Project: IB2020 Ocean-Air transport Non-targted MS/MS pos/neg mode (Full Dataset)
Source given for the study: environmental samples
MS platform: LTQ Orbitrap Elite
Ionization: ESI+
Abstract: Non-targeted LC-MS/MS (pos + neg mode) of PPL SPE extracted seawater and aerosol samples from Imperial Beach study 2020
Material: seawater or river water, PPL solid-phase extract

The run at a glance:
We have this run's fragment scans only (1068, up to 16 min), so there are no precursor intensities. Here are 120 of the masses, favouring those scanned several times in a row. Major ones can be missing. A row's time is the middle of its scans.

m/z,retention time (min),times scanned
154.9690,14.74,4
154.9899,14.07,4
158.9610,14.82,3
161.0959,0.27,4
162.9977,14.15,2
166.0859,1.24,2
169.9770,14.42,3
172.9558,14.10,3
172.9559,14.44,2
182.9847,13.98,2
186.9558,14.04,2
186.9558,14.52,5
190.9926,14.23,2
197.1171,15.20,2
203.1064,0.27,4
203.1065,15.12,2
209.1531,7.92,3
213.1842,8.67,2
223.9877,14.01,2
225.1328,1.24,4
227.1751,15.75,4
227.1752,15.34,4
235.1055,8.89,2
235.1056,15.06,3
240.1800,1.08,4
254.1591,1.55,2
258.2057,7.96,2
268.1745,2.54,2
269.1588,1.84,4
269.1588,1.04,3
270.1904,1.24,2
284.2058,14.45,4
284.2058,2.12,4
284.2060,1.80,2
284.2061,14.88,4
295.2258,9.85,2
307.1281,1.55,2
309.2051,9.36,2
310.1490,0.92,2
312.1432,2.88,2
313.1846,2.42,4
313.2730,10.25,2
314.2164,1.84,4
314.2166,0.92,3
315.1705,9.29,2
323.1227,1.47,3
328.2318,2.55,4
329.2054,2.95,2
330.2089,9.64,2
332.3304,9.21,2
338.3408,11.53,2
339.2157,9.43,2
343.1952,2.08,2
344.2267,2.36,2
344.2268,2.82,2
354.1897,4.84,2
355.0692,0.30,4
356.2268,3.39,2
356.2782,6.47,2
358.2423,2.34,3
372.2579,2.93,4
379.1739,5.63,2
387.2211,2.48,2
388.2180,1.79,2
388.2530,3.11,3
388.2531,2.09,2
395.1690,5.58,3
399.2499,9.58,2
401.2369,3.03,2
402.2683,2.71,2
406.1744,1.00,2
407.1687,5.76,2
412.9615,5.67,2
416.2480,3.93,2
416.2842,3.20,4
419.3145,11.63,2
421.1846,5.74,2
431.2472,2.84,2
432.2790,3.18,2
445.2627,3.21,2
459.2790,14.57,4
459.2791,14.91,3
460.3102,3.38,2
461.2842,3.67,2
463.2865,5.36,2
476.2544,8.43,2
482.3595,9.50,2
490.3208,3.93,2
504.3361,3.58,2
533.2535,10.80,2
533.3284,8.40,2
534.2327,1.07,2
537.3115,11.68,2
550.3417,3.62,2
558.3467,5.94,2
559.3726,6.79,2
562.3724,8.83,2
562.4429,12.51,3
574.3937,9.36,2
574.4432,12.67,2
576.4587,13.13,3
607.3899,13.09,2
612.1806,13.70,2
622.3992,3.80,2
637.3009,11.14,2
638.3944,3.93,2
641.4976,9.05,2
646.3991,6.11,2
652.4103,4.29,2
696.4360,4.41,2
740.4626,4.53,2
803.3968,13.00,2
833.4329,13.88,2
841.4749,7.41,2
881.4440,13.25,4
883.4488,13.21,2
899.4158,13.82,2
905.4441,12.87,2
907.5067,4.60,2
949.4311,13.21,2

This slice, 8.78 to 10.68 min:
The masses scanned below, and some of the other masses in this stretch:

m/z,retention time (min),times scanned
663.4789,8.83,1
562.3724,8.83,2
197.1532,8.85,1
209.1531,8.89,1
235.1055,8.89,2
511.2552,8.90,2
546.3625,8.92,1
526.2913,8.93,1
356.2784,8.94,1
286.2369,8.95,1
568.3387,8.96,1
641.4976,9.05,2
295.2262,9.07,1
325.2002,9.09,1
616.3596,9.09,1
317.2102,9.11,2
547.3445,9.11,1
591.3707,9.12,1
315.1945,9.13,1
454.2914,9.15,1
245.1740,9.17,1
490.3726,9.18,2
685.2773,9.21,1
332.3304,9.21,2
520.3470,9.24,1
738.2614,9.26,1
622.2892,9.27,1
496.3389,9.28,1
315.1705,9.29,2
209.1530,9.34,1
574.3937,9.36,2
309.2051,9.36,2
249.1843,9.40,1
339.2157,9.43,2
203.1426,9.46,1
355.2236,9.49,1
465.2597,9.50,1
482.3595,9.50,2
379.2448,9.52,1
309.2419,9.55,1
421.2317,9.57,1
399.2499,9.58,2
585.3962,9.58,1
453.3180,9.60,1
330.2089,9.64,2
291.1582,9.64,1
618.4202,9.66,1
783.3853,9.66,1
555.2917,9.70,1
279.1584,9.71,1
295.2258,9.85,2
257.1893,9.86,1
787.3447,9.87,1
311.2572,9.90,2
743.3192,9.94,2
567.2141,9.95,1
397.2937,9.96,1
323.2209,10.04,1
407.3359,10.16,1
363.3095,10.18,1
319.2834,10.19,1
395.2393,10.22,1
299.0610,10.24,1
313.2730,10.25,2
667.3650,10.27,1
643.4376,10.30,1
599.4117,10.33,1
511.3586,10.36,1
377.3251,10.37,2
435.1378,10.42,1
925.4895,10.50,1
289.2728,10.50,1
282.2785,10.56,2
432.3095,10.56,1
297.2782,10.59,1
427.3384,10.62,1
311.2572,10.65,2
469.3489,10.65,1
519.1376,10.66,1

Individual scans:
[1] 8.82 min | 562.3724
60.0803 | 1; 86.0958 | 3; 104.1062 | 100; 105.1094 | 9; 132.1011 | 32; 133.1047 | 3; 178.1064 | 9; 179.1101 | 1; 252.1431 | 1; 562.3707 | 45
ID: Likely LDGCC 22:6, CCC=CCC=CCC=CCC=CCC=CCC=CCCC(=O)OCC(O)COC(OCC[N+](C)(C)C)C(=O)[O-] or a close isomer (C32H51NO7, [M+H]+).
Peaks: m/z 104.1062 C5H14NO+; m/z 132.1011 C6H14NO2+; m/z 178.1064 C7H16NO4+; m/z 562.3707 C32H52NO7+ precursor

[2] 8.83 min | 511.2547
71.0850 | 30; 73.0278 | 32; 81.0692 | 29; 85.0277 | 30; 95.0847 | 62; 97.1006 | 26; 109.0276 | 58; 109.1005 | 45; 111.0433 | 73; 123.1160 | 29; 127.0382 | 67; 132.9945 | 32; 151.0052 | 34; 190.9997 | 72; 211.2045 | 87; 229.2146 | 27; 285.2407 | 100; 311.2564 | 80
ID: Tentatively the lipid SQMG 14:0 (C23H44O11S, [M+H-H2O]+).
Peaks: m/z 71.0850 C5H11+; m/z 73.0278 C3H5O2+; m/z 81.0692 C6H9+; m/z 85.0277 C4H5O2+; m/z 95.0847 C7H11+; m/z 97.1006 C7H13+; m/z 109.0276 C6H5O2+; m/z 109.1005 C8H13+; m/z 111.0433 C6H7O2+; m/z 123.1160 C9H15+; m/z 127.0382 C6H7O3+; m/z 132.9945 C4H5O3S+; m/z 151.0052 C4H7O4S+; m/z 190.9997 C6H7O5S+; m/z 211.2045 C14H27O+; m/z 229.2146 C14H29O2+; m/z 285.2407 C17H33O3+; m/z 311.2564 C19H35O3+

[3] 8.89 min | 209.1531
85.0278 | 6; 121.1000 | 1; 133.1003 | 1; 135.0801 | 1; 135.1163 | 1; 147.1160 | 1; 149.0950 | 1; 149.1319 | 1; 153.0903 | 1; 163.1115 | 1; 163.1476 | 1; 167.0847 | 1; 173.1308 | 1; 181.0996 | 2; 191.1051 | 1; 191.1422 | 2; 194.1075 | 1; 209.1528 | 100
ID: Ion C13H21O2+, likely [M+H]+ of C13H20O2; structure open.
Peaks: m/z 85.0278 C4H5O2+; m/z 121.1000 C9H13+ (loss of C4H8O2); m/z 133.1003 C10H13+ (loss of C3H8O2); m/z 135.0801 C9H11O+ (loss of C4H10O); m/z 135.1163 C10H15+ (loss of C3H6O2); m/z 147.1160 C11H15+ (loss of C2H6O2); m/z 149.0950 C10H13O+ (loss of C3H8O); m/z 149.1319 C11H17+ (loss of C2H4O2); m/z 153.0903 C9H13O2+ (loss of C4H8); m/z 163.1115 C11H15O+ (loss of C2H6O); m/z 163.1476 C12H19+ (loss of CH2O2); m/z 173.1308 C13H17+ (loss of 2 H2O); m/z 191.1422 C13H19O+ (loss of H2O); m/z 209.1528 C13H21O2+ precursor

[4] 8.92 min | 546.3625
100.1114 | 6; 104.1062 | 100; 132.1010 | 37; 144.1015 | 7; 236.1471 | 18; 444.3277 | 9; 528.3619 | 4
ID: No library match. Formula candidates: C28H52NO9+ 0.79. Under C28H52NO9+: fragment formulas: 236.1471 C10H22NO5+, 144.1015 C7H14NO2+, 132.1010 C6H14NO2+, 104.1062 C5H14NO+, 100.1114 C6H14N+.

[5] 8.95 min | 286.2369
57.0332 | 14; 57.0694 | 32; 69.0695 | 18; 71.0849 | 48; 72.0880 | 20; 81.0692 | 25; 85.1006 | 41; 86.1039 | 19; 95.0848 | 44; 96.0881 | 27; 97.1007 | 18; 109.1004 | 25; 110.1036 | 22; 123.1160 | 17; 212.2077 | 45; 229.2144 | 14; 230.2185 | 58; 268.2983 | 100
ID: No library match. No formula scored well. By mass alone: 123.1160 C9H15+, 109.1004 C8H13+, 97.1007 C7H13+, 95.0848 C7H11+, 85.1006 C6H13+, 81.0692 C6H9+, 71.0849 C5H11+, 69.0695 C5H9+, 57.0694 C4H9+, 57.0332 C3H5O+.

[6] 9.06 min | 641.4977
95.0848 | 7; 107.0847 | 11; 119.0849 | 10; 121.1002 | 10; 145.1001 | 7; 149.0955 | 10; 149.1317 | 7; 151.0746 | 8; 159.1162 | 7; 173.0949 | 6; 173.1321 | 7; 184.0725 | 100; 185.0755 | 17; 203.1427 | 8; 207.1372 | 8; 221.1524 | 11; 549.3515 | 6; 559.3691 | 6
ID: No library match. No formula scored well. By mass alone: 159.1162 C12H15+, 151.0746 C9H11O2+, 149.1317 C11H17+, 149.0955 C10H13O+, 145.1001 C11H13+, 121.1002 C9H13+, 119.0849 C9H11+, 107.0847 C8H11+, 95.0848 C7H11+.

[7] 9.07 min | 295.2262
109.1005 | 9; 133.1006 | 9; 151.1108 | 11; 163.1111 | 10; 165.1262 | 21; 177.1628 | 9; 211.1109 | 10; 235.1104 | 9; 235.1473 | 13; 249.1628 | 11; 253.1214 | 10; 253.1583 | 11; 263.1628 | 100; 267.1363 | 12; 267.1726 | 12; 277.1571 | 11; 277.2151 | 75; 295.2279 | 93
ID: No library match. No formula scored well. Precursor loses H2O to 277.2151. By mass alone: 165.1262 C11H17O+, 163.1111 C11H15O+, 151.1108 C10H15O+, 133.1006 C10H13+, 109.1005 C8H13+.

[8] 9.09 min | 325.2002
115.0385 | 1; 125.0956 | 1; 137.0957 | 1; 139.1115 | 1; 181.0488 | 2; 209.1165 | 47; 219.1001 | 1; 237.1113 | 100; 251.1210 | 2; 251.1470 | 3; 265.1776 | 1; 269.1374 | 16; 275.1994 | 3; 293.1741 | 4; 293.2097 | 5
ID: Ion C18H29O5+, likely [M+H]+ of C18H28O5; structure open.
Peaks: m/z 209.1165 C12H17O3+; m/z 237.1113 C13H17O4+ (loss of C5H12O); m/z 269.1374 C14H21O5+ (loss of C4H8)

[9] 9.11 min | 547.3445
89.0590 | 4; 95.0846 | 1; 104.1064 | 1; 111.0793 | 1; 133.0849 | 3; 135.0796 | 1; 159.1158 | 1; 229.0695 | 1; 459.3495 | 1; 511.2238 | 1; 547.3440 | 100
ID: Ion C26H52NaO10+, likely [M+Na]+ of C26H52O10; structure open. Another ion of the same compound would help confirm this.
Peaks: m/z 89.0590 C4H9O2+; m/z 95.0846 C7H11+; m/z 111.0793 C7H11O+; m/z 133.0849 C6H13O3+; m/z 135.0796 C9H11O+; m/z 159.1158 C12H15+; m/z 229.0695 C10H13O6+; m/z 547.3440 C26H52NaO10+ precursor

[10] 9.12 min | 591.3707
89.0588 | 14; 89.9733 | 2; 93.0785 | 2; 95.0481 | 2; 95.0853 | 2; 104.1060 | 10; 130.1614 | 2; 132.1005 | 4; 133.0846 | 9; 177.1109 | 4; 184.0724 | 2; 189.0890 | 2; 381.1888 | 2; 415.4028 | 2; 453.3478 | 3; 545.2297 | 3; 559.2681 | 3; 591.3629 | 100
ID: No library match. No formula scored well. By mass alone: 104.1060 C5H14NO+, 95.0853 C7H11+, 89.0588 C4H9O2+. Possible markers: 104.1060 (choline), 89.0588 (polyethylene glycol unit).

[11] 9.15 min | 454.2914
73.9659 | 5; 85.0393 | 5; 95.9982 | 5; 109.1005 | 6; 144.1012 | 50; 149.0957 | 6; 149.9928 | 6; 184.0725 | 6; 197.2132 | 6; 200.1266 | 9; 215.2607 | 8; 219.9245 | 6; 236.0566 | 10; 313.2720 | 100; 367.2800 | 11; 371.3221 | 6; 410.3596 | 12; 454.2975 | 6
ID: Best ion formula, uncertain: C21H45NO7P+. Likely class: Glycerophospholipids.
Peaks: m/z 109.1005 C8H13+; m/z 144.1012 C7H14NO2+; m/z 149.0957 C10H13O+; m/z 184.0725 C5H15NO4P+; m/z 200.1266 C10H18NO3+; m/z 313.2720 C19H37O3+

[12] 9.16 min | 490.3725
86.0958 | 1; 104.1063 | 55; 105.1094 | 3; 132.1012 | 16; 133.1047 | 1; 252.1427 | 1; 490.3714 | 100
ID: Likely LDGCC 16:0, CCCCCCCCCCCCCCCC(=O)OCC(O)COC(OCC[N+](C)(C)C)C(=O)[O-] or a close isomer (C26H51NO7, [M+H]+).
Peaks: m/z 104.1063 C5H14NO+; m/z 132.1012 C6H14NO2+; m/z 490.3714 C26H52NO7+ precursor

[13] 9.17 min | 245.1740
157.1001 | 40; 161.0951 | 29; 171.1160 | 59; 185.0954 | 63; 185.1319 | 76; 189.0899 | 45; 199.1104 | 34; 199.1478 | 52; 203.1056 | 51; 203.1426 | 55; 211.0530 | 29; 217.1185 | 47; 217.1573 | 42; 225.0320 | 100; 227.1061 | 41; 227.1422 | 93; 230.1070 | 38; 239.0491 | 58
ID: Best ion formula, uncertain: C13H25O4+. Another ion of the same compound would help confirm this.

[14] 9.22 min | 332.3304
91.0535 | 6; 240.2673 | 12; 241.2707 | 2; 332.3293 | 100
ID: [M]+ of C23H42N: Benzyl-dimethyl-tetradecylammonium, CCCCCCCCCCCCCC[N+](C)(C)Cc1ccccc1, or an isomer much like it. Likely class: Benzene and substituted derivatives.
Peaks: m/z 91.0535 C7H7+; m/z 240.2673 C16H34N+ (loss of C7H8); m/z 332.3293 C23H42N+ precursor

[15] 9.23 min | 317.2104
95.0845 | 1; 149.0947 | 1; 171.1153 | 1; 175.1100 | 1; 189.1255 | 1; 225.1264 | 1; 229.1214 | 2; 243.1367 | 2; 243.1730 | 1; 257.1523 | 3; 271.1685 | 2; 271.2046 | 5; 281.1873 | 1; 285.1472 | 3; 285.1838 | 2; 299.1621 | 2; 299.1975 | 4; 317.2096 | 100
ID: Ion formula C20H29O3+; adduct and structure open.
Peaks: m/z 95.0845 C7H11+; m/z 149.0947 C10H13O+; m/z 171.1153 C13H15+; m/z 175.1100 C12H15O+; m/z 189.1255 C13H17O+; m/z 229.1214 C15H17O2+ (loss of C5H12O); m/z 243.1367 C16H19O2+ (loss of C4H10O); m/z 243.1730 C17H23O+ (loss of C3H6O2); m/z 257.1523 C17H21O2+ (loss of C3H8O); m/z 271.1685 C18H23O2+ (loss of C2H6O); m/z 271.2046 C19H27O+ (loss of CH2O2); m/z 281.1873 C20H25O+ (loss of 2 H2O); m/z 285.1838 C19H25O2+ (loss of CH4O); m/z 317.2096 C20H29O3+ precursor

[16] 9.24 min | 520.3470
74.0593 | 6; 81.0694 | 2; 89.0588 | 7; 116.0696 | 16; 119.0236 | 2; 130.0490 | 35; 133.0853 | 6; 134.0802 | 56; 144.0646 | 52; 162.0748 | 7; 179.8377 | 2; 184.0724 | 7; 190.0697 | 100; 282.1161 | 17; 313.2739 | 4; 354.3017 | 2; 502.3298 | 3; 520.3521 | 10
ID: Best ion formula, uncertain: C26H50NO9+. The call may need more than this one scan.
Peaks: m/z 89.0588 C4H9O2+; m/z 133.0853 C6H13O3+; m/z 162.0748 C6H12NO4+; m/z 190.0697 C7H12NO5+; m/z 282.1161 C10H20NO8+

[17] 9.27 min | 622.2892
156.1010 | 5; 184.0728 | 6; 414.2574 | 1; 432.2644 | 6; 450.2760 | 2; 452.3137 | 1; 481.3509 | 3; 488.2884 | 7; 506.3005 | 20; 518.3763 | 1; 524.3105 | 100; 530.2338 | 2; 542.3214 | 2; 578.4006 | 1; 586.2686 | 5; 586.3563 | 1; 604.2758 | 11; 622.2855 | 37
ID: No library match. No formula scored well. Precursor loses H2O to 604.2758, H3PO4 to 524.3105.

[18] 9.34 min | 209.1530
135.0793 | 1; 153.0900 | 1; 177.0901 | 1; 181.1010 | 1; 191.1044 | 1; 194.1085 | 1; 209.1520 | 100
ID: Ion formula C13H21O2+; adduct and structure open. A better scan would help confirm this.

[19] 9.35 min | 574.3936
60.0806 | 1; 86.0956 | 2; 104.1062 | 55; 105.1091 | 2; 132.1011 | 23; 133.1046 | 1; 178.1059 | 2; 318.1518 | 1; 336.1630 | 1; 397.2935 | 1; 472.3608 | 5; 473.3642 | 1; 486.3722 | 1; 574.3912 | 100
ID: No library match. Formula candidates: C30H56NO9+ 0.82. Under C30H56NO9+: fragment formulas: 472.3608 C26H50NO6+, 132.1011 C6H14NO2+, 104.1062 C5H14NO+.

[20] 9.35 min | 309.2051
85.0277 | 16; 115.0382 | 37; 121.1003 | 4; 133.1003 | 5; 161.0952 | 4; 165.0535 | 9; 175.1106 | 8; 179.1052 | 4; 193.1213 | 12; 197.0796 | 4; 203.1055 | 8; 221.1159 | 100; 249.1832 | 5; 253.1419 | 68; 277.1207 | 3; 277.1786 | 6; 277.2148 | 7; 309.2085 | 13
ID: Ion formula C18H29O4+; adduct and structure open.
Peaks: m/z 85.0277 C4H5O2+; m/z 115.0382 C5H7O3+; m/z 133.1003 C10H13+; m/z 165.0535 C9H9O3+; m/z 175.1106 C12H15O+; m/z 179.1052 C11H15O2+; m/z 193.1213 C12H17O2+; m/z 197.0796 C10H13O4+; m/z 221.1159 C13H17O3+ (loss of C5H12O); m/z 249.1832 C16H25O2+ (loss of C2H4O2); m/z 253.1419 C14H21O4+ (loss of C4H8); m/z 277.1786 C17H25O3+ (loss of CH4O)

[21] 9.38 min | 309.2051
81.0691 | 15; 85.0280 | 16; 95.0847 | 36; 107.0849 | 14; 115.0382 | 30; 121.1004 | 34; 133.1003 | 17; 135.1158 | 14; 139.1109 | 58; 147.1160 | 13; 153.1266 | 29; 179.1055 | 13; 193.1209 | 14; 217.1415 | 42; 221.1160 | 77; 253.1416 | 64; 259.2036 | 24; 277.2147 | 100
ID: Ion formula C18H29O4+; adduct and structure open.
Peaks: m/z 81.0691 C6H9+; m/z 85.0280 C4H5O2+; m/z 95.0847 C7H11+; m/z 107.0849 C8H11+; m/z 115.0382 C5H7O3+; m/z 121.1004 C9H13+; m/z 133.1003 C10H13+; m/z 135.1158 C10H15+; m/z 139.1109 C9H15O+; m/z 147.1160 C11H15+; m/z 153.1266 C10H17O+; m/z 179.1055 C11H15O2+; m/z 193.1209 C12H17O2+; m/z 217.1415 C11H21O4+ (loss of C7H8); m/z 221.1160 C13H17O3+ (loss of C5H12O); m/z 253.1416 C14H21O4+ (loss of C4H8)

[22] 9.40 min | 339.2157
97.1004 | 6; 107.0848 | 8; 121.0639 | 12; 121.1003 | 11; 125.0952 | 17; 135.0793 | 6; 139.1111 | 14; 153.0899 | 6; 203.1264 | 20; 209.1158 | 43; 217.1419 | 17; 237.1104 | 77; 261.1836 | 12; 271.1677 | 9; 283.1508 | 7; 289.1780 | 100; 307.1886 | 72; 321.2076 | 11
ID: Ion formula C19H31O5+; adduct and structure open.
Peaks: m/z 97.1004 C7H13+; m/z 107.0848 C8H11+; m/z 121.0639 C8H9O+; m/z 121.1003 C9H13+; m/z 125.0952 C8H13O+; m/z 135.0793 C9H11O+; m/z 139.1111 C9H15O+; m/z 153.0899 C9H13O2+; m/z 203.1264 C10H19O4+; m/z 209.1158 C12H17O3+; m/z 217.1419 C11H21O4+; m/z 237.1104 C13H17O4+; m/z 261.1836 C17H25O2+ (loss of C2H6O3); m/z 271.1677 C18H23O2+; m/z 289.1780 C18H25O3+; m/z 307.1886 C18H27O4+ (loss of CH4O)

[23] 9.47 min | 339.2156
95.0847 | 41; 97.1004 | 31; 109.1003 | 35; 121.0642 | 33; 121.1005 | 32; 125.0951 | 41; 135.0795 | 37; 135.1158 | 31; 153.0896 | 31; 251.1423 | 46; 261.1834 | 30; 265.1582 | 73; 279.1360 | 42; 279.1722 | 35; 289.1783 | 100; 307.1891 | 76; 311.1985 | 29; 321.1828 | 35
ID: Ion C19H31O5+, likely [M+H]+ of C19H30O5; structure open.
Peaks: m/z 95.0847 C7H11+; m/z 97.1004 C7H13+; m/z 109.1003 C8H13+; m/z 121.0642 C8H9O+; m/z 121.1005 C9H13+; m/z 125.0951 C8H13O+; m/z 135.0795 C9H11O+; m/z 135.1158 C10H15+; m/z 153.0896 C9H13O2+; m/z 251.1423 C18H19O+; m/z 261.1834 C17H25O2+ (loss of C2H6O3); m/z 289.1783 C18H25O3+; m/z 307.1891 C18H27O4+ (loss of CH4O)
Chance of each structure for C19H30O5 [M+H]+: COCC1C(=O)OC1CCCCC(C)CC(C)=CC(C)=CC(=O)O (0.08); COC(=O)C=C(C)C=C(C)CC(C)CCCCC1OC(=O)C1CO (0.06); not listed (0.86)

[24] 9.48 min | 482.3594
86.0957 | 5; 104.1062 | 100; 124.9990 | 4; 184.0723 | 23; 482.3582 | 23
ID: Likely the lipid LPC O-16:0 (C24H52NO6P, [M+H]+).
Peaks: m/z 86.0957 C5H12N+; m/z 104.1062 C5H14NO+; m/z 184.0723 C5H15NO4P+; m/z 482.3582 C24H53NO6P+ precursor

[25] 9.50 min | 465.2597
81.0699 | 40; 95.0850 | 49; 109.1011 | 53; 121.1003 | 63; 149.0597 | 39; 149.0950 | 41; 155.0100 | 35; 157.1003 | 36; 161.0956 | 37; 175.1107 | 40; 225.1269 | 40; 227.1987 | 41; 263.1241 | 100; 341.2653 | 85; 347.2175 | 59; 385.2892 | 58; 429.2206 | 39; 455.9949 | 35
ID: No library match. No formula scored well. By mass alone: 157.1003 C12H13+, 149.0950 C10H13O+, 121.1003 C9H13+, 95.0850 C7H11+, 81.0699 C6H9+.

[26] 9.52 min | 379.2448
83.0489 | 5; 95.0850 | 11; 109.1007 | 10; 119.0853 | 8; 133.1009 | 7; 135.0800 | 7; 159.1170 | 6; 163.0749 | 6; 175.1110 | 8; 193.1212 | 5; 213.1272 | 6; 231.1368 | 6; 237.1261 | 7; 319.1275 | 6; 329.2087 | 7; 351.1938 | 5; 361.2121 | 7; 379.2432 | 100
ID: Best ion formula, uncertain: C20H36NaO5+. Another ion of the same compound would help confirm this.

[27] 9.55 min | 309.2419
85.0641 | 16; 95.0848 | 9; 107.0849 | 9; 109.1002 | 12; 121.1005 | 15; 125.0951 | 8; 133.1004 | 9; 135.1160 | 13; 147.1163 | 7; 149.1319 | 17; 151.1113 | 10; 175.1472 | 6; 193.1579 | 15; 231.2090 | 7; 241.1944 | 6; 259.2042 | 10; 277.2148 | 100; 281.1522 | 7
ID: Tentatively the lipid FA 18:3;O methyl ester (C19H32O3, [M+H]+).
Peaks: m/z 85.0641 C5H9O+; m/z 95.0848 C7H11+; m/z 107.0849 C8H11+; m/z 109.1002 C8H13+; m/z 121.1005 C9H13+; m/z 125.0951 C8H13O+; m/z 133.1004 C10H13+; m/z 135.1160 C10H15+; m/z 147.1163 C11H15+; m/z 149.1319 C11H17+; m/z 151.1113 C10H15O+; m/z 175.1472 C13H19+; m/z 193.1579 C13H21O+; m/z 231.2090 C17H27+ (loss of C2H6O3); m/z 241.1944 C18H25+; m/z 259.2042 C18H27O+; m/z 277.2148 C18H29O2+ (loss of CH4O)

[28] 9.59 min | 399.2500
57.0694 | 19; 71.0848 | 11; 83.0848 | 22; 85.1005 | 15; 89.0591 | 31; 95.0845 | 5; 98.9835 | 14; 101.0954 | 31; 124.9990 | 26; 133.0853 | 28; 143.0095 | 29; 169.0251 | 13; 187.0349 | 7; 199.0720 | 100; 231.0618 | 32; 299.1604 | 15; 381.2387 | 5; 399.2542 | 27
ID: Formula C18H39O7P, ion [M+H]+. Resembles Tri(butoxyethyl)phosphate (CCCCOCCOP(=O)(OCCOCCCC)OCCOCCCC) but not peak for peak; possibly an isomer. (Organic phosphoric acids and derivatives).
Peaks: m/z 57.0694 C4H9+; m/z 83.0848 C6H11+; m/z 98.9835 H4O4P+; m/z 101.0954 C6H13O+; m/z 124.9990 C2H6O4P+; m/z 143.0095 C2H8O5P+; m/z 199.0720 C6H16O5P+; m/z 299.1604 C12H28O6P+

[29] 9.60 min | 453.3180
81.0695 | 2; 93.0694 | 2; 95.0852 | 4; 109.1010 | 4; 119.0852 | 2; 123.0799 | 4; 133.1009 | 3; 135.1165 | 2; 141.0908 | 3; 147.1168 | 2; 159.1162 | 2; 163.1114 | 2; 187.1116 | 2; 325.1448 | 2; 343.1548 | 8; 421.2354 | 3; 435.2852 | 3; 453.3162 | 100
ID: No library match. No formula scored well. By mass alone: 159.1162 C12H15+, 135.1165 C10H15+, 133.1009 C10H13+, 123.0799 C8H11O+, 119.0852 C9H11+, 109.1010 C8H13+, 95.0852 C7H11+, 93.0694 C7H9+, 81.0695 C6H9+.

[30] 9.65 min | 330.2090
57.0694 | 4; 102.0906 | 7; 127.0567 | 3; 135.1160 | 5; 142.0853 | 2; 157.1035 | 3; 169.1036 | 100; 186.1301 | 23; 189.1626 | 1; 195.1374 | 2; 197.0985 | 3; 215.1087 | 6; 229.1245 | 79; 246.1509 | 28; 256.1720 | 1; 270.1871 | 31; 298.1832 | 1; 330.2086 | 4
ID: Ion C17H32NO3S+, likely [M+H]+ of C17H31NO3S; structure open. Likely class: Carboxylic acids and derivatives.
Peaks: m/z 57.0694 C4H9+; m/z 102.0906 C5H12NO+; m/z 135.1160 C10H15+; m/z 169.1036 C10H17S+; m/z 186.1301 C10H20NS+; m/z 215.1087 C11H19O2S+; m/z 229.1245 C12H21O2S+; m/z 246.1509 C12H24NO2S+ (loss of C5H8O); m/z 270.1871 C15H28NOS+ (loss of C2H4O2); m/z 330.2086 C17H32NO3S+ precursor

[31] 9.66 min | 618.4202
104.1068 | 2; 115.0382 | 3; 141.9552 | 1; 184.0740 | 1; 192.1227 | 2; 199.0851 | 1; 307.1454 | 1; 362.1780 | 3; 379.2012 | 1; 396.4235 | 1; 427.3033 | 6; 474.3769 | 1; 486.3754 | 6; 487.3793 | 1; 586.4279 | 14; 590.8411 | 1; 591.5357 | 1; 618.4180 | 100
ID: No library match. No formula scored well. Precursor loses C5H8O4 to 486.3754. By mass alone: 115.0382 C5H7O3+, 104.1068 C5H14NO+.

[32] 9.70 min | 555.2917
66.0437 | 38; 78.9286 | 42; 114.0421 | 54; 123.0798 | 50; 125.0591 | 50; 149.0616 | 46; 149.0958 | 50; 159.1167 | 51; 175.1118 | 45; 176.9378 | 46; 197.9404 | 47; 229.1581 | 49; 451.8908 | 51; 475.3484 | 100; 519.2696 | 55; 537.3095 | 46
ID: Best ion formula, uncertain: C30H44NaO8+.

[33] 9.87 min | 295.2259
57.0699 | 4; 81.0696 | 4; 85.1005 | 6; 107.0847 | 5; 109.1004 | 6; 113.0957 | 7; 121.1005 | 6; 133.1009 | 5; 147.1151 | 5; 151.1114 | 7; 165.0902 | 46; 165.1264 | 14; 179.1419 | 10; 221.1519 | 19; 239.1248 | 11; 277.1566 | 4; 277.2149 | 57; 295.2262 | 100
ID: Ion formula C18H31O3+; adduct and structure open.
Peaks: m/z 57.0699 C4H9+; m/z 81.0696 C6H9+; m/z 85.1005 C6H13+; m/z 107.0847 C8H11+; m/z 109.1004 C8H13+; m/z 113.0957 C7H13O+; m/z 121.1005 C9H13+; m/z 133.1009 C10H13+; m/z 147.1151 C11H15+; m/z 151.1114 C10H15O+; m/z 165.0902 C10H13O2+; m/z 165.1264 C11H17O+; m/z 179.1419 C12H19O+; m/z 221.1519 C14H21O2+ (loss of C4H10O); m/z 277.2149 C18H29O2+ (loss of H2O); m/z 295.2262 C18H31O3+ precursor

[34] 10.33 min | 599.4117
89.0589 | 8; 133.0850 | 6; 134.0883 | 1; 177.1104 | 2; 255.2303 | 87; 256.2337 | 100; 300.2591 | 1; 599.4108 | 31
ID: Ion formula C31H60NaO9+; adduct and structure open. Another ion of the same compound would help confirm this.

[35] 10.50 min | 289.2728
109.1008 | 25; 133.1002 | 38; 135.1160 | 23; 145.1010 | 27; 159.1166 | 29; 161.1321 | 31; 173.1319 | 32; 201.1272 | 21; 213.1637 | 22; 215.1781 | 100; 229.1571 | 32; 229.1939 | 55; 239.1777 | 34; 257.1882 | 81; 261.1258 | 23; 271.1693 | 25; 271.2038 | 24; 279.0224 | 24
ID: Best ion formula, uncertain: C17H37O3+. The call may need more than this one scan.

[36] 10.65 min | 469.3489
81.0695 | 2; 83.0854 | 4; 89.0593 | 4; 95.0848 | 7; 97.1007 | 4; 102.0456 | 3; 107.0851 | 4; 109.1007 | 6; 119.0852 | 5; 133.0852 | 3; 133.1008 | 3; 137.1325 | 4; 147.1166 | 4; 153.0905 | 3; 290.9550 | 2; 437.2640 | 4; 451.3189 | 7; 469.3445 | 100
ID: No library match. No formula scored well. By mass alone: 153.0905 C9H13O2+, 133.1008 C10H13+, 133.0852 C6H13O3+, 119.0852 C9H11+, 109.1007 C8H13+, 107.0851 C8H11+, 97.1007 C7H13+, 95.0848 C7H11+, 89.0593 C4H9O2+, 83.0854 C6H11+, 81.0695 C6H9+. Possible markers: 133.0852 (polyethylene glycol unit), 89.0593 (polyethylene glycol unit).

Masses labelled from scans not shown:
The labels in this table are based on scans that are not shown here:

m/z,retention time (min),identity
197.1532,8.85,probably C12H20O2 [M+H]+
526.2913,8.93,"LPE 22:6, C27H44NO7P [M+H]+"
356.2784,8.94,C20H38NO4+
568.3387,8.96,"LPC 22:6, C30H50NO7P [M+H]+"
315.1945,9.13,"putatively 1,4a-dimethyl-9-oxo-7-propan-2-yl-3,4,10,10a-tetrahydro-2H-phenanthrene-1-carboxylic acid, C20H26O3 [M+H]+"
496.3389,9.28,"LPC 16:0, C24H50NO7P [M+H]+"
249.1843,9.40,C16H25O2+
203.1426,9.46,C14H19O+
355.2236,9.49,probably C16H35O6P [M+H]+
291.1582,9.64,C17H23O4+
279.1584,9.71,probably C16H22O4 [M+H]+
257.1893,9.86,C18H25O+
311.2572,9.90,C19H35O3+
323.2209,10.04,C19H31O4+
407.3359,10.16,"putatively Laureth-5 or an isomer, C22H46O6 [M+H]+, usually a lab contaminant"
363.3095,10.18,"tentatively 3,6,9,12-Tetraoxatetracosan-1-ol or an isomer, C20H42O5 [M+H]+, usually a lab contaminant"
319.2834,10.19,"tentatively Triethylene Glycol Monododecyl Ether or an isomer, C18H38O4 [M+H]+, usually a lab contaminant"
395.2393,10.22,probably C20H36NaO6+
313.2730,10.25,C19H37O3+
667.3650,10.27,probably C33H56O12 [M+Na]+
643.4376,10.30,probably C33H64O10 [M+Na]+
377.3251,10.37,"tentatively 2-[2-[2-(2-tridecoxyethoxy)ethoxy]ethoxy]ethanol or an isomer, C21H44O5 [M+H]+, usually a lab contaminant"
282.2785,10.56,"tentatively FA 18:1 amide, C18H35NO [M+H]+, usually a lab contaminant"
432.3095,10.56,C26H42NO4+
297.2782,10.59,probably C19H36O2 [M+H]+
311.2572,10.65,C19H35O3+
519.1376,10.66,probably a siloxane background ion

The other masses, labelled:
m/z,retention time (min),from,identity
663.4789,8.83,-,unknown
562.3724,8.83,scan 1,"likely LDGCC 22:6 or an isomer, C32H51NO7 [M+H]+"
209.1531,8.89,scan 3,probably C13H20O2 [M+H]+
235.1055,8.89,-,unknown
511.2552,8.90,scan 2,"tentatively SQMG 14:0, C23H44O11S [M+H-H2O]+"
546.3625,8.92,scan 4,unknown
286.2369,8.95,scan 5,unknown
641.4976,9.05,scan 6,unknown
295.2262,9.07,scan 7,unknown
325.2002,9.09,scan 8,probably C18H28O5 [M+H]+
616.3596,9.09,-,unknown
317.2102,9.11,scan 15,C20H29O3+
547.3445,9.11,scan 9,probably C26H52O10 [M+Na]+
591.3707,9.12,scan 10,unknown
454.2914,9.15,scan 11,tentatively C21H45NO7P+
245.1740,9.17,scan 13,tentatively C13H25O4+
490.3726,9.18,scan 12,"likely LDGCC 16:0 or an isomer, C26H51NO7 [M+H]+"
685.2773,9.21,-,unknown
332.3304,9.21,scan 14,"Benzyl-dimethyl-tetradecylammonium or an isomer, C23H42N [M]+, usually a lab contaminant"
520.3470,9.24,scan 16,tentatively C26H50NO9+
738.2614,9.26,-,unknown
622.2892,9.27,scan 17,unknown
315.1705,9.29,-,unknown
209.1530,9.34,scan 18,probably C13H21O2+
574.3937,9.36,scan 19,unknown
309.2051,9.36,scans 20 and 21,C18H29O4+
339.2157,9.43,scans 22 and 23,probably C19H30O5 [M+H]+
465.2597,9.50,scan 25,unknown
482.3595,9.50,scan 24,"likely LPC O-16:0, C24H52NO6P [M+H]+"
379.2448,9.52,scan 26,tentatively C20H36NaO5+
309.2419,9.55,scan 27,"tentatively FA 18:3;O methyl ester, C19H32O3 [M+H]+"
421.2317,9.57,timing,"probably [M+Na]+ of the molecule that gives 399.2499 (tentatively Tri(butoxyethyl)phosphate or an isomer), usually a lab contaminant"
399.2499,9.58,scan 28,"tentatively Tri(butoxyethyl)phosphate or an isomer, C18H39O7P [M+H]+, usually a lab contaminant"
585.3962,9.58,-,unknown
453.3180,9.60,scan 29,unknown
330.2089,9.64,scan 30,probably C17H31NO3S [M+H]+
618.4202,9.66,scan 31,unknown
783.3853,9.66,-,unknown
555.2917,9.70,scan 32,tentatively C30H44NaO8+
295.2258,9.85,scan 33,C18H31O3+
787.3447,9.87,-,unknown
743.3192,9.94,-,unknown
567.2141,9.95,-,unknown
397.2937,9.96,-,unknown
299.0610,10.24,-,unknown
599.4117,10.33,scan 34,probably C31H60NaO9+
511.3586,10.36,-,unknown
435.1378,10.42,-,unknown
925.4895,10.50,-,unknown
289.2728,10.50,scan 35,tentatively C17H37O3+
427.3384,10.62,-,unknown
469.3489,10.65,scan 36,unknown

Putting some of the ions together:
- At 9.58 min, 2 masses probably come from one molecule, tentatively Tri(butoxyethyl)phosphate or an isomer (C18H39O7P), usually a lab contaminant: 399.2499 [M+H]+ and 421.2317 [M+Na]+.